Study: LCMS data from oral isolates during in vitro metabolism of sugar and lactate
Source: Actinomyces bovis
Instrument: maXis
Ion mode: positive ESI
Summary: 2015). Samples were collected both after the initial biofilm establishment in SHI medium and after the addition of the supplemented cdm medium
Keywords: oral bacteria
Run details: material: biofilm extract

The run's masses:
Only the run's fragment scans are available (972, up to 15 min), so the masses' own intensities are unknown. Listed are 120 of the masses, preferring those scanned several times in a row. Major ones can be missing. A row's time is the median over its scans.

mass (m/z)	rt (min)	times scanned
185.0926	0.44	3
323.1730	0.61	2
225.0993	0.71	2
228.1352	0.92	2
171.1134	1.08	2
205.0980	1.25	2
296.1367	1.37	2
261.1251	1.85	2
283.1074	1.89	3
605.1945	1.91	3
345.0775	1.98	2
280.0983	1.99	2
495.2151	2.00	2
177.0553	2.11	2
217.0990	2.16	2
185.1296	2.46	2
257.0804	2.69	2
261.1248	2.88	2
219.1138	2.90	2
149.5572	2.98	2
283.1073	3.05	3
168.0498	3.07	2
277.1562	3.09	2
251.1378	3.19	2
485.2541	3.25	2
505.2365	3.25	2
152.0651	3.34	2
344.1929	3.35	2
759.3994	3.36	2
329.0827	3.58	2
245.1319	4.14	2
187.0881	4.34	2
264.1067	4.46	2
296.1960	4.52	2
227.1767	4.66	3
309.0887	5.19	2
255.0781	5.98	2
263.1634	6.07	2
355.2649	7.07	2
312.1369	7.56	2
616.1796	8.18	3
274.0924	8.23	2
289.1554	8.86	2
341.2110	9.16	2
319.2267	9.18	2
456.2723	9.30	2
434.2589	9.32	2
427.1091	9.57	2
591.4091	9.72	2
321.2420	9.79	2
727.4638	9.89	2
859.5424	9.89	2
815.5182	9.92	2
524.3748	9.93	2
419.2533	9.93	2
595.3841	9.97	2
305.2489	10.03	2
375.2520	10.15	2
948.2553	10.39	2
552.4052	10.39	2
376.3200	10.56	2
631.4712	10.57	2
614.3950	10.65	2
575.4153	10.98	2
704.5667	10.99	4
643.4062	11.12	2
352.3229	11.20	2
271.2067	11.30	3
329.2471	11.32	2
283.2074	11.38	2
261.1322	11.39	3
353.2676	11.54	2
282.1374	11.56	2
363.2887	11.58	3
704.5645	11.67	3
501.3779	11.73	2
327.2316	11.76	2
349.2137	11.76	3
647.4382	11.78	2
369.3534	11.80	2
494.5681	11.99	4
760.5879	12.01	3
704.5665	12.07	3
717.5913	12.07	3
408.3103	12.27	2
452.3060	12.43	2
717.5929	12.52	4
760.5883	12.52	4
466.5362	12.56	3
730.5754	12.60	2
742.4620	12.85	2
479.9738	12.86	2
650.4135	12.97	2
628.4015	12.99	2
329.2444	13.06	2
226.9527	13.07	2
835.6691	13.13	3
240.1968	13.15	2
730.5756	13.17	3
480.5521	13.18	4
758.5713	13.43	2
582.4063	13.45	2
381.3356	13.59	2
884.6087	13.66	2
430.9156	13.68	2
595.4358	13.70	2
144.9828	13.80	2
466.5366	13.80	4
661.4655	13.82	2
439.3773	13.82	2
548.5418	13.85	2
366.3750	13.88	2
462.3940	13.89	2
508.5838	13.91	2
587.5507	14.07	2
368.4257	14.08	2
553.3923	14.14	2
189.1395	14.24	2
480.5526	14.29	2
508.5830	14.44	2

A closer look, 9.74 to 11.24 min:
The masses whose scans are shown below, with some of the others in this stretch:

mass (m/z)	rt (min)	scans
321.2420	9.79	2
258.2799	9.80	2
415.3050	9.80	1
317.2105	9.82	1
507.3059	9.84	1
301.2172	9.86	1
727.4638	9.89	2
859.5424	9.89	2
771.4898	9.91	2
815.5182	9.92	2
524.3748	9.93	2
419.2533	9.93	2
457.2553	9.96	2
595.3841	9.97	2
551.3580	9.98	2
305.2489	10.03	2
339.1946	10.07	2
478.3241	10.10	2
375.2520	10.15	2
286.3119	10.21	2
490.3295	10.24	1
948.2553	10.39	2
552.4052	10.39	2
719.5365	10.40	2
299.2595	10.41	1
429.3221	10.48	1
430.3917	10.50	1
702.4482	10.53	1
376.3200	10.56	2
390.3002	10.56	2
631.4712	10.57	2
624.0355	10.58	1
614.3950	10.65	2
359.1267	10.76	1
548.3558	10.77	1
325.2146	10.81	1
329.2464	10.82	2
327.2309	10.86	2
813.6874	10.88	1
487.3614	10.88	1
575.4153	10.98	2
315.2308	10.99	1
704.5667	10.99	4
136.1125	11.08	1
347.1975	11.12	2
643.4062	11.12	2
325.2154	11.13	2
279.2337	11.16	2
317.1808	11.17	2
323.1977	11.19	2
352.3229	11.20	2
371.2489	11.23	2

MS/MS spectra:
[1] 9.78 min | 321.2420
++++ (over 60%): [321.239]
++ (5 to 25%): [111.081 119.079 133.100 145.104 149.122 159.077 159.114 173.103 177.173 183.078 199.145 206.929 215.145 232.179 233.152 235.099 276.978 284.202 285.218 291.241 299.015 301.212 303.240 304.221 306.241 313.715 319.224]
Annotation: Best ion formula, uncertain: C20H33O3+. A better scan would help confirm this.

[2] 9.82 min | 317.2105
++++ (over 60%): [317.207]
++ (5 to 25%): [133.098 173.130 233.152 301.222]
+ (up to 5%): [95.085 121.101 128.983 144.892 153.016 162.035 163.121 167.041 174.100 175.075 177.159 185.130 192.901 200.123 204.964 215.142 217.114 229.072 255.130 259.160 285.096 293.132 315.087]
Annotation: Best ion formula, uncertain: C18H30NaO3+. This ion alone may not settle the call.

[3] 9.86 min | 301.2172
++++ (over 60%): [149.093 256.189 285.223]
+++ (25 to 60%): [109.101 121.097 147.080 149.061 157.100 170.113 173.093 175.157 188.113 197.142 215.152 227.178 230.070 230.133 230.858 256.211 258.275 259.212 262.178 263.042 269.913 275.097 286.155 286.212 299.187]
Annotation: Best ion formula, uncertain: C20H29O2+.

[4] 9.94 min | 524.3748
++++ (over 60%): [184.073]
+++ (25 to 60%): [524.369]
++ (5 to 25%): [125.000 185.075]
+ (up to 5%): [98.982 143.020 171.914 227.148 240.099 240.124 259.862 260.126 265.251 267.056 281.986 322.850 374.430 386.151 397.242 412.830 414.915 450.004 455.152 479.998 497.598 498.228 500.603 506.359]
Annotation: Ion formula C26H55NO7P+; adduct and structure open. (p = 1.00). Class: Glycerophospholipids.
Assigned peaks:
- 125.000: C2H6O4P+
- 524.369: C26H55NO7P+ precursor

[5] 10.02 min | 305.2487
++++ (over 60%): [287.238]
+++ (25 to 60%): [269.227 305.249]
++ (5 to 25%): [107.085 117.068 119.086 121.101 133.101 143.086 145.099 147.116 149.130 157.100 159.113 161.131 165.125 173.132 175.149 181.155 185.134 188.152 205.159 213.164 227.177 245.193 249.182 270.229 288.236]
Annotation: Ion formula C20H33O2+; adduct and structure open. (p = 1.00).
Assigned peaks:
- 107.085: C8H11+
- 117.068: C9H9+
- 119.086: C9H11+
- 121.101: C9H13+
- 133.101: C10H13+
- 143.086: C11H11+
- 147.116: C11H15+
- 149.130: C11H17+
- 157.100: C12H13+
- 161.131: C12H17+
- 173.132: C13H17+
- 175.149: C13H19+
- 205.159: C14H21O+
- 227.177: C17H23+
- 249.182: C16H25O2+ loss of C4H8
- 269.227: C20H29+ loss of 2 H2O
- 287.238: C20H31O+ loss of H2O
- 305.249: C20H33O2+ precursor

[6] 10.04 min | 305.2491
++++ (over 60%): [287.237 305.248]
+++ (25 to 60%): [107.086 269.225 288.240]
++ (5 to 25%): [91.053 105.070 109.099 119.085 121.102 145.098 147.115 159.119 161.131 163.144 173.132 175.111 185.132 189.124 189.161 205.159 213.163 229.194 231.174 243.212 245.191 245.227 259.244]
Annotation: Ion C20H33O2+, likely [M+H]+ of C20H32O2; structure open. (p = 0.89).
Assigned peaks:
- 91.053: C7H7+
- 105.070: C8H9+
- 107.086: C8H11+
- 119.085: C9H11+
- 121.102: C9H13+
- 147.115: C11H15+
- 161.131: C12H17+
- 173.132: C13H17+
- 175.111: C12H15O+
- 189.161: C14H21+
- 205.159: C14H21O+
- 229.194: C17H25+ loss of C3H8O2
- 231.174: C16H23O+ loss of C4H10O
- 243.212: C18H27+ loss of C2H6O2
- 245.191: C17H25O+ loss of C3H8O
- 245.227: C18H29+ loss of C2H4O2
- 259.244: C19H31+ loss of CH2O2
- 269.225: C20H29+ loss of 2 H2O
- 287.237: C20H31O+ loss of H2O
- 305.248: C20H33O2+ precursor
Candidates for C20H32O2 [M+H]+, with the chance of each:
- mestanolone, CC12CCC(=O)CC1CCC1C2CCC2(C)C1CCC2(C)O (16%)
- isodictyohemiacetal, CC(C)=CCCC(C)C1CCC(C)=CCC=C2COC(O)C21 (3%)
- C=CC1(C)CCC2=C(CC(O)C3C(C)(C)CCCC23C)C1O (3%)
- other (78%)

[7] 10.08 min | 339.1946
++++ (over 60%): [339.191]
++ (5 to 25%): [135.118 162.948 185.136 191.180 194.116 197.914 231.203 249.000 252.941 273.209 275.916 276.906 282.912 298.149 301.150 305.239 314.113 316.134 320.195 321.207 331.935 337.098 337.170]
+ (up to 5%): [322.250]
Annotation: Best ion formula, uncertain: C22H27O3+. May be an in-source fragment.

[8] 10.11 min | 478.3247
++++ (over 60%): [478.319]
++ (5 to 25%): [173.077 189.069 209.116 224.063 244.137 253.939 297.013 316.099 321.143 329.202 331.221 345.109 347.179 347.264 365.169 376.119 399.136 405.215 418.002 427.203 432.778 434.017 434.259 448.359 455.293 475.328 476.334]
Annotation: Best ion formula, uncertain: C33H40N3+. A better scan would help confirm this.

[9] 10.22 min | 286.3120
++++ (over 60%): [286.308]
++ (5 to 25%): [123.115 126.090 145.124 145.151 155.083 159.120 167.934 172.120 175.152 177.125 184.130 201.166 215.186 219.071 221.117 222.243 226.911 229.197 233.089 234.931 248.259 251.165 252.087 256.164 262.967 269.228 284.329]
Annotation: Best ion formula, uncertain: C18H40NO+. A better scan would help confirm this. Much of the strong signal is not assigned to this ion.

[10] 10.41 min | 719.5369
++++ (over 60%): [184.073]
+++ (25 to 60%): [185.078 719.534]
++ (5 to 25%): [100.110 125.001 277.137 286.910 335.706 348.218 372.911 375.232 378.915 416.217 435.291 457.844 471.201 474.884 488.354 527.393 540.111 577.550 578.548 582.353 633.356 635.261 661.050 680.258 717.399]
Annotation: Best ion formula, uncertain: C38H76N2O8P+. (p = 0.65).
Assigned peaks:
- 100.110: C6H14N+
- 125.001: C2H6O4P+
- 348.218: C20H30NO4+
- 719.534: C38H76N2O8P+ precursor

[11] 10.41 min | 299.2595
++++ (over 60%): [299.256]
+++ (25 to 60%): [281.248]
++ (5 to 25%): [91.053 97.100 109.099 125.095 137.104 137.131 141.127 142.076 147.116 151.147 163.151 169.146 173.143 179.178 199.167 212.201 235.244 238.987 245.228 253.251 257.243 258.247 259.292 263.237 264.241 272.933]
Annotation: Ion formula C18H35O3+; adduct and structure open.

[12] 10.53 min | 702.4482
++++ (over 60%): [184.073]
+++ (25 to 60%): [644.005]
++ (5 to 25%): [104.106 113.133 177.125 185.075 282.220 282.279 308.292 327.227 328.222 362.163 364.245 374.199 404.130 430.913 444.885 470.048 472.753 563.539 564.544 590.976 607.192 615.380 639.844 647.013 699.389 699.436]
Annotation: Small ions: 113.133 C8H17+, 104.106 C5H14NO+.

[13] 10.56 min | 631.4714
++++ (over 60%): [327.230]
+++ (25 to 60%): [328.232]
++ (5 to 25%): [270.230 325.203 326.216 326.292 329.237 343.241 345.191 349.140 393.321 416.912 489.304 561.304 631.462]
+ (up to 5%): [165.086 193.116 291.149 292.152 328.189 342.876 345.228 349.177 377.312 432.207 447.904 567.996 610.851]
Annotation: Best ion formula, uncertain: C40H64NaO4+. A better scan would help confirm this. (p = 0.69).
Assigned peaks:
- 165.086: C8H14NaO2+
- 349.140: C20H22NaO4+
- 349.177: C21H26NaO3+
- 631.462: C40H64NaO4+ precursor

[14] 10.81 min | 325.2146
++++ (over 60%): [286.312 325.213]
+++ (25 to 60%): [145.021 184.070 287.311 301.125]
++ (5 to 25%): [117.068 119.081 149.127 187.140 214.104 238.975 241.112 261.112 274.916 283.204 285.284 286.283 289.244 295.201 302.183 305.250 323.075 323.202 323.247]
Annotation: Losses from the precursor: CH2O to 295.201, C2H2O to 283.204. Small ions: 149.127 C6H17N2O2+.

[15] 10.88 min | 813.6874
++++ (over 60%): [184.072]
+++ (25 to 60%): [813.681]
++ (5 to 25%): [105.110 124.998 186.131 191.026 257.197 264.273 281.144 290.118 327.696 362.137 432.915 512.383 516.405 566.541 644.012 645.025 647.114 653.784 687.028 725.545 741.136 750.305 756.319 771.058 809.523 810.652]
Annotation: Lipid: SM 42:2;O2 (C47H93N2O6P, [M+H]+).
Assigned peaks:
- 184.072: C5H15NO4P+
- 512.383: C29H55NO4P+
- 813.681: C47H94N2O6P+ precursor

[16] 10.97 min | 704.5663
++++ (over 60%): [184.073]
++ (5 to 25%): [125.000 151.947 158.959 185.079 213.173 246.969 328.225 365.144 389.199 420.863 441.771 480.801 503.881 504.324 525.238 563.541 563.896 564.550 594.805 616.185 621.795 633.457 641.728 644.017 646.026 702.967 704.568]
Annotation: Best ion formula, uncertain: C39H79NO7P+. A better scan would help confirm this.

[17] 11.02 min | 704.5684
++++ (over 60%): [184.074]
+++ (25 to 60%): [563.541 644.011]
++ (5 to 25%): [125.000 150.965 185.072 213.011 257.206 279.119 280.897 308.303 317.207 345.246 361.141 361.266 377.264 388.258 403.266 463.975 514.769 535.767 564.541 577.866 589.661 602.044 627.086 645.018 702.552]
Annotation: Best ion formula, uncertain: C39H79NO7P+. A better scan would help confirm this.

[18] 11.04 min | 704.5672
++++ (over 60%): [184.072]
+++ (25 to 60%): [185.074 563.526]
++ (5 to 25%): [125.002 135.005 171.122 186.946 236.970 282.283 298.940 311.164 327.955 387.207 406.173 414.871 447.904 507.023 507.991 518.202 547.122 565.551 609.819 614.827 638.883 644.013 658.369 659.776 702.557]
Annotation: Best ion formula, uncertain: C39H79NO7P+. A better scan would help confirm this. Much of the strong signal is not assigned to this ion.

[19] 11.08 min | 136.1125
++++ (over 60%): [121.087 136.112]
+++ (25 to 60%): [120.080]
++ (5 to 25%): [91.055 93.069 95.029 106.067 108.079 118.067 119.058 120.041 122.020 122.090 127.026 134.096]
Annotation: Ion formula C9H14N+; adduct and structure open. (p = 1.00). Class: Pyridines and derivatives.
Assigned peaks:
- 91.055: C7H7+ loss of C2H7N
- 93.069: C7H9+ loss of C2H5N
- 106.067: C7H8N+ loss of C2H6
- 108.079: C7H10N+ loss of C2H4
- 120.080: C8H10N+ loss of CH4
- 136.112: C9H14N+ precursor

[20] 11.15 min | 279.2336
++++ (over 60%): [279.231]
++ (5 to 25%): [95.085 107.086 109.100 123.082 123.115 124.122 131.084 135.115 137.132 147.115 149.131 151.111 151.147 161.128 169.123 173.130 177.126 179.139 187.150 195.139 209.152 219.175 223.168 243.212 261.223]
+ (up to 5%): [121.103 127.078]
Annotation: Ion formula C18H31O2+; adduct and structure open. (p = 1.00).
Assigned peaks:
- 95.085: C7H11+
- 107.086: C8H11+
- 109.100: C8H13+
- 123.115: C9H15+
- 131.084: C10H11+
- 135.115: C10H15+
- 137.132: C10H17+
- 147.115: C11H15+
- 149.131: C11H17+
- 151.111: C10H15O+
- 151.147: C11H19+
- 169.123: C10H17O2+
- 177.126: C12H17O+
- 195.139: C12H19O2+ loss of C6H12
- 209.152: C13H21O2+ loss of C5H10
- 219.175: C15H23O+ loss of C3H8O
- 223.168: C14H23O2+ loss of C4H8
- 243.212: C18H27+ loss of 2 H2O
- 261.223: C18H29O+ loss of H2O
- 279.231: C18H31O2+ precursor

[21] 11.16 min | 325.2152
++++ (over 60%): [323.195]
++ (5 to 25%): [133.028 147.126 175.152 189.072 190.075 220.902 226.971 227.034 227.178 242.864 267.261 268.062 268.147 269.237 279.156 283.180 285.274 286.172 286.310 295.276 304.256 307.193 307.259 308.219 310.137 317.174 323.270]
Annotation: Ion formula C20H30NaO2+; adduct and structure open. This ion alone may not settle the call. Much of the strong signal is not assigned to this ion.

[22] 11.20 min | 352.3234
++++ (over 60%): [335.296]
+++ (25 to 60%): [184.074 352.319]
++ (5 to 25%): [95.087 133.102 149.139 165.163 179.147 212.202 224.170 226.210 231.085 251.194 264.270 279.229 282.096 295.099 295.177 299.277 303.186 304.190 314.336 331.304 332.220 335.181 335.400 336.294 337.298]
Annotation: Losses from the precursor: NH3 to 335.296. Formula candidates: C22H42NO2+, score 0.88. Top candidate: [M+H]+ of C22H41NO2. If C22H42NO2+: assigned product ions: 335.296 C22H39O2+, 279.229 C18H31O2+, 264.270 C18H34N+, 212.202 C13H26NO+, 165.163 C12H21+, 133.102 C10H13+, 95.087 C7H11+.

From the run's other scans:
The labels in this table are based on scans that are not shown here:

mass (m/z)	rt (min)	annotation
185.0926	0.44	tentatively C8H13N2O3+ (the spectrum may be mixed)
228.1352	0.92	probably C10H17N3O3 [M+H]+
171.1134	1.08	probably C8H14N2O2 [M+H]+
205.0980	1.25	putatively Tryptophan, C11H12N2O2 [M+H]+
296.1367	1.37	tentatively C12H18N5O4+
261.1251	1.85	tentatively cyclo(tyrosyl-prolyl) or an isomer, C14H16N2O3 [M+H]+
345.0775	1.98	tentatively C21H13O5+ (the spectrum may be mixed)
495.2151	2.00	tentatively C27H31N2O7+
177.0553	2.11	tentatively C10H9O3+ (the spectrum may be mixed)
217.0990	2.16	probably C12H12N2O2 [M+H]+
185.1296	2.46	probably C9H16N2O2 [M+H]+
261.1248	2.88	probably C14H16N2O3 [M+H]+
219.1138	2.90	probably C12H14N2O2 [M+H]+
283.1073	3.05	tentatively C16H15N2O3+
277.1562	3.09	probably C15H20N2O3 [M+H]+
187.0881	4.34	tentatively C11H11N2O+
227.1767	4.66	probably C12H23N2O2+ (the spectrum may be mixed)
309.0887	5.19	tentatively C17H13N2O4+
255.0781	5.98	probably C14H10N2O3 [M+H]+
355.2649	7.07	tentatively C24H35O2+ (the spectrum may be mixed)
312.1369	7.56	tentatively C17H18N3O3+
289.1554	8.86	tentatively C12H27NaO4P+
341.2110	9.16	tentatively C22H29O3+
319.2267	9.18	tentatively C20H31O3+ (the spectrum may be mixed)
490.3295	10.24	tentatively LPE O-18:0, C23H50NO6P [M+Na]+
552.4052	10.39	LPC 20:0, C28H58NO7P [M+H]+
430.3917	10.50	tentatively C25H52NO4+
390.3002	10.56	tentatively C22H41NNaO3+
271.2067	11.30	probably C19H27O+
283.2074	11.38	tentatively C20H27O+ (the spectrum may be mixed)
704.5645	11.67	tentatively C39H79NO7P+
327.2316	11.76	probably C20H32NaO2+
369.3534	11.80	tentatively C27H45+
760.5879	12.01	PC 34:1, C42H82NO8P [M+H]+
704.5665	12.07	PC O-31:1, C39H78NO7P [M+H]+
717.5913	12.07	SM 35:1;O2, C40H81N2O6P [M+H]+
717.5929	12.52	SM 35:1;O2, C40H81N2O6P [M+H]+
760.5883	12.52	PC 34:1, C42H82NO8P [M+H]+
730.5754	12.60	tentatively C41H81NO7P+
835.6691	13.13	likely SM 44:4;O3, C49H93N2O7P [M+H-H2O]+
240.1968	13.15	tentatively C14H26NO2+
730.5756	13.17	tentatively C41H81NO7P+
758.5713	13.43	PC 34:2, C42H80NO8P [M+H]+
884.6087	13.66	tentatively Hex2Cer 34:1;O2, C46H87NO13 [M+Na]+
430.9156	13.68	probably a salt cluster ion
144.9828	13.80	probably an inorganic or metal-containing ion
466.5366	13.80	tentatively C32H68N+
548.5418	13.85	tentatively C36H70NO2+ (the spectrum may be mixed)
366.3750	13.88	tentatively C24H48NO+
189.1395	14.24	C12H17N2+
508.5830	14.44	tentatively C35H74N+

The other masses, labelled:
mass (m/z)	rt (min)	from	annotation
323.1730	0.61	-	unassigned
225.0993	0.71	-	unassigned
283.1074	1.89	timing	probably [M+Na]+ of the molecule that gives 261.1251 (tentatively cyclo(tyrosyl-prolyl) or an isomer)
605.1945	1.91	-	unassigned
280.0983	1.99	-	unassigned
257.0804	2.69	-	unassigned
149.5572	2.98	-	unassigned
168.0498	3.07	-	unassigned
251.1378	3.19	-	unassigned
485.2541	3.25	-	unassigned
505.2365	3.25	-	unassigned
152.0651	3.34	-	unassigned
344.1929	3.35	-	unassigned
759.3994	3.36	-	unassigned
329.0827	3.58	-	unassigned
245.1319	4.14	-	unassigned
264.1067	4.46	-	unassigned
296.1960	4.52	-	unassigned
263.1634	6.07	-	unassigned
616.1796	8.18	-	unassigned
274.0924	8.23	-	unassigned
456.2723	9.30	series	likely a PEG-type polymer or detergent, in a series with steps of C2H4O
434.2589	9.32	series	likely a PEG-type polymer or detergent, in a series with steps of C2H4O
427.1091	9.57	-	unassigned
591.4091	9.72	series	likely a PEG-type polymer or detergent, in a series with steps of C2H4O
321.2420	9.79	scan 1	tentatively C20H33O3+
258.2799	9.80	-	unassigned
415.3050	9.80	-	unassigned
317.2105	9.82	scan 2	tentatively C18H30NaO3+
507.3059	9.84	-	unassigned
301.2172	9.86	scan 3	tentatively C20H29O2+
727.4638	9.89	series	likely a PEG-type polymer or detergent, in a series with steps of C2H4O
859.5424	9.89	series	likely a PEG-type polymer or detergent, in a series with steps of C2H4O
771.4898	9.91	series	likely a PEG-type polymer or detergent, in a series with steps of C2H4O
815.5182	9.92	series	likely a PEG-type polymer or detergent, in a series with steps of C2H4O
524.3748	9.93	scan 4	C26H55NO7P+
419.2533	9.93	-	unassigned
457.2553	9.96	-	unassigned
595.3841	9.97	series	likely a PEG-type polymer or detergent, in a series with steps of C2H4O
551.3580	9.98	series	likely a PEG-type polymer or detergent, in a series with steps of C2H4O
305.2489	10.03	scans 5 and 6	probably C20H32O2 [M+H]+
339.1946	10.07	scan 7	tentatively C22H27O3+
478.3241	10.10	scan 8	tentatively C33H40N3+
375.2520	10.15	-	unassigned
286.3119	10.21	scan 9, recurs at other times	tentatively C18H40NO+ (the spectrum may be mixed) (perhaps background, or a peak's tail)
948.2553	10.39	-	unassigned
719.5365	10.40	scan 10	tentatively C38H76N2O8P+
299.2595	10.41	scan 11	probably C18H35O3+
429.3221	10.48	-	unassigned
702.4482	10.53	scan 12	unassigned
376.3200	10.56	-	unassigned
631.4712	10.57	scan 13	tentatively C40H64NaO4+
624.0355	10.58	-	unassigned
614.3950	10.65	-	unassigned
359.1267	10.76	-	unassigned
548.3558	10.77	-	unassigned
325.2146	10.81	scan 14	unassigned
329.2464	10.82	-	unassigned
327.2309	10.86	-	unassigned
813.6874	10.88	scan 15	SM 42:2;O2, C47H93N2O6P [M+H]+
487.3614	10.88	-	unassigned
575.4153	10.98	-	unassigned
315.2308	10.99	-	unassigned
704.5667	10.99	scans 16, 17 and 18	tentatively C39H79NO7P+
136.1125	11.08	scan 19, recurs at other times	C9H14N+ (perhaps background, or a peak's tail)
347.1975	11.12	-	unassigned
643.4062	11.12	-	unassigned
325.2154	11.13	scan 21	probably C20H30NaO2+ (the spectrum may be mixed)
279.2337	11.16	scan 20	C18H31O2+
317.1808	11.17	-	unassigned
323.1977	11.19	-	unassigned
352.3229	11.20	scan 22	unassigned
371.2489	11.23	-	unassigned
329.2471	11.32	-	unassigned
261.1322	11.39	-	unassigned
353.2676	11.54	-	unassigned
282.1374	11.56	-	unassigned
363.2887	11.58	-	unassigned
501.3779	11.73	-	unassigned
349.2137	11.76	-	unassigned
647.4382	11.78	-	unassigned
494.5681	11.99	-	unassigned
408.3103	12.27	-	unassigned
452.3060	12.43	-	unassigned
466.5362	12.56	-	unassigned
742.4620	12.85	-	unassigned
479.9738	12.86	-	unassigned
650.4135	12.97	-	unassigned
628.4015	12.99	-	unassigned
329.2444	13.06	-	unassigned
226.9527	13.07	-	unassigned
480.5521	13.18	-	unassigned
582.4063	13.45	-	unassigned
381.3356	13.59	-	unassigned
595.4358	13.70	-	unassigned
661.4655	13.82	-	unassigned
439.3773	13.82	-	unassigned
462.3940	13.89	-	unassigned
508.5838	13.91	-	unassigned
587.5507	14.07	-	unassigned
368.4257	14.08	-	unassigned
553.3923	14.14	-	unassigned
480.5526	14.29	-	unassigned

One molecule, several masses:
- At 1.85 min, 2 masses probably come from one molecule, tentatively cyclo(tyrosyl-prolyl) or an isomer (C14H16N2O3): 261.1251 [M+H]+ and 283.1074 [M+Na]+.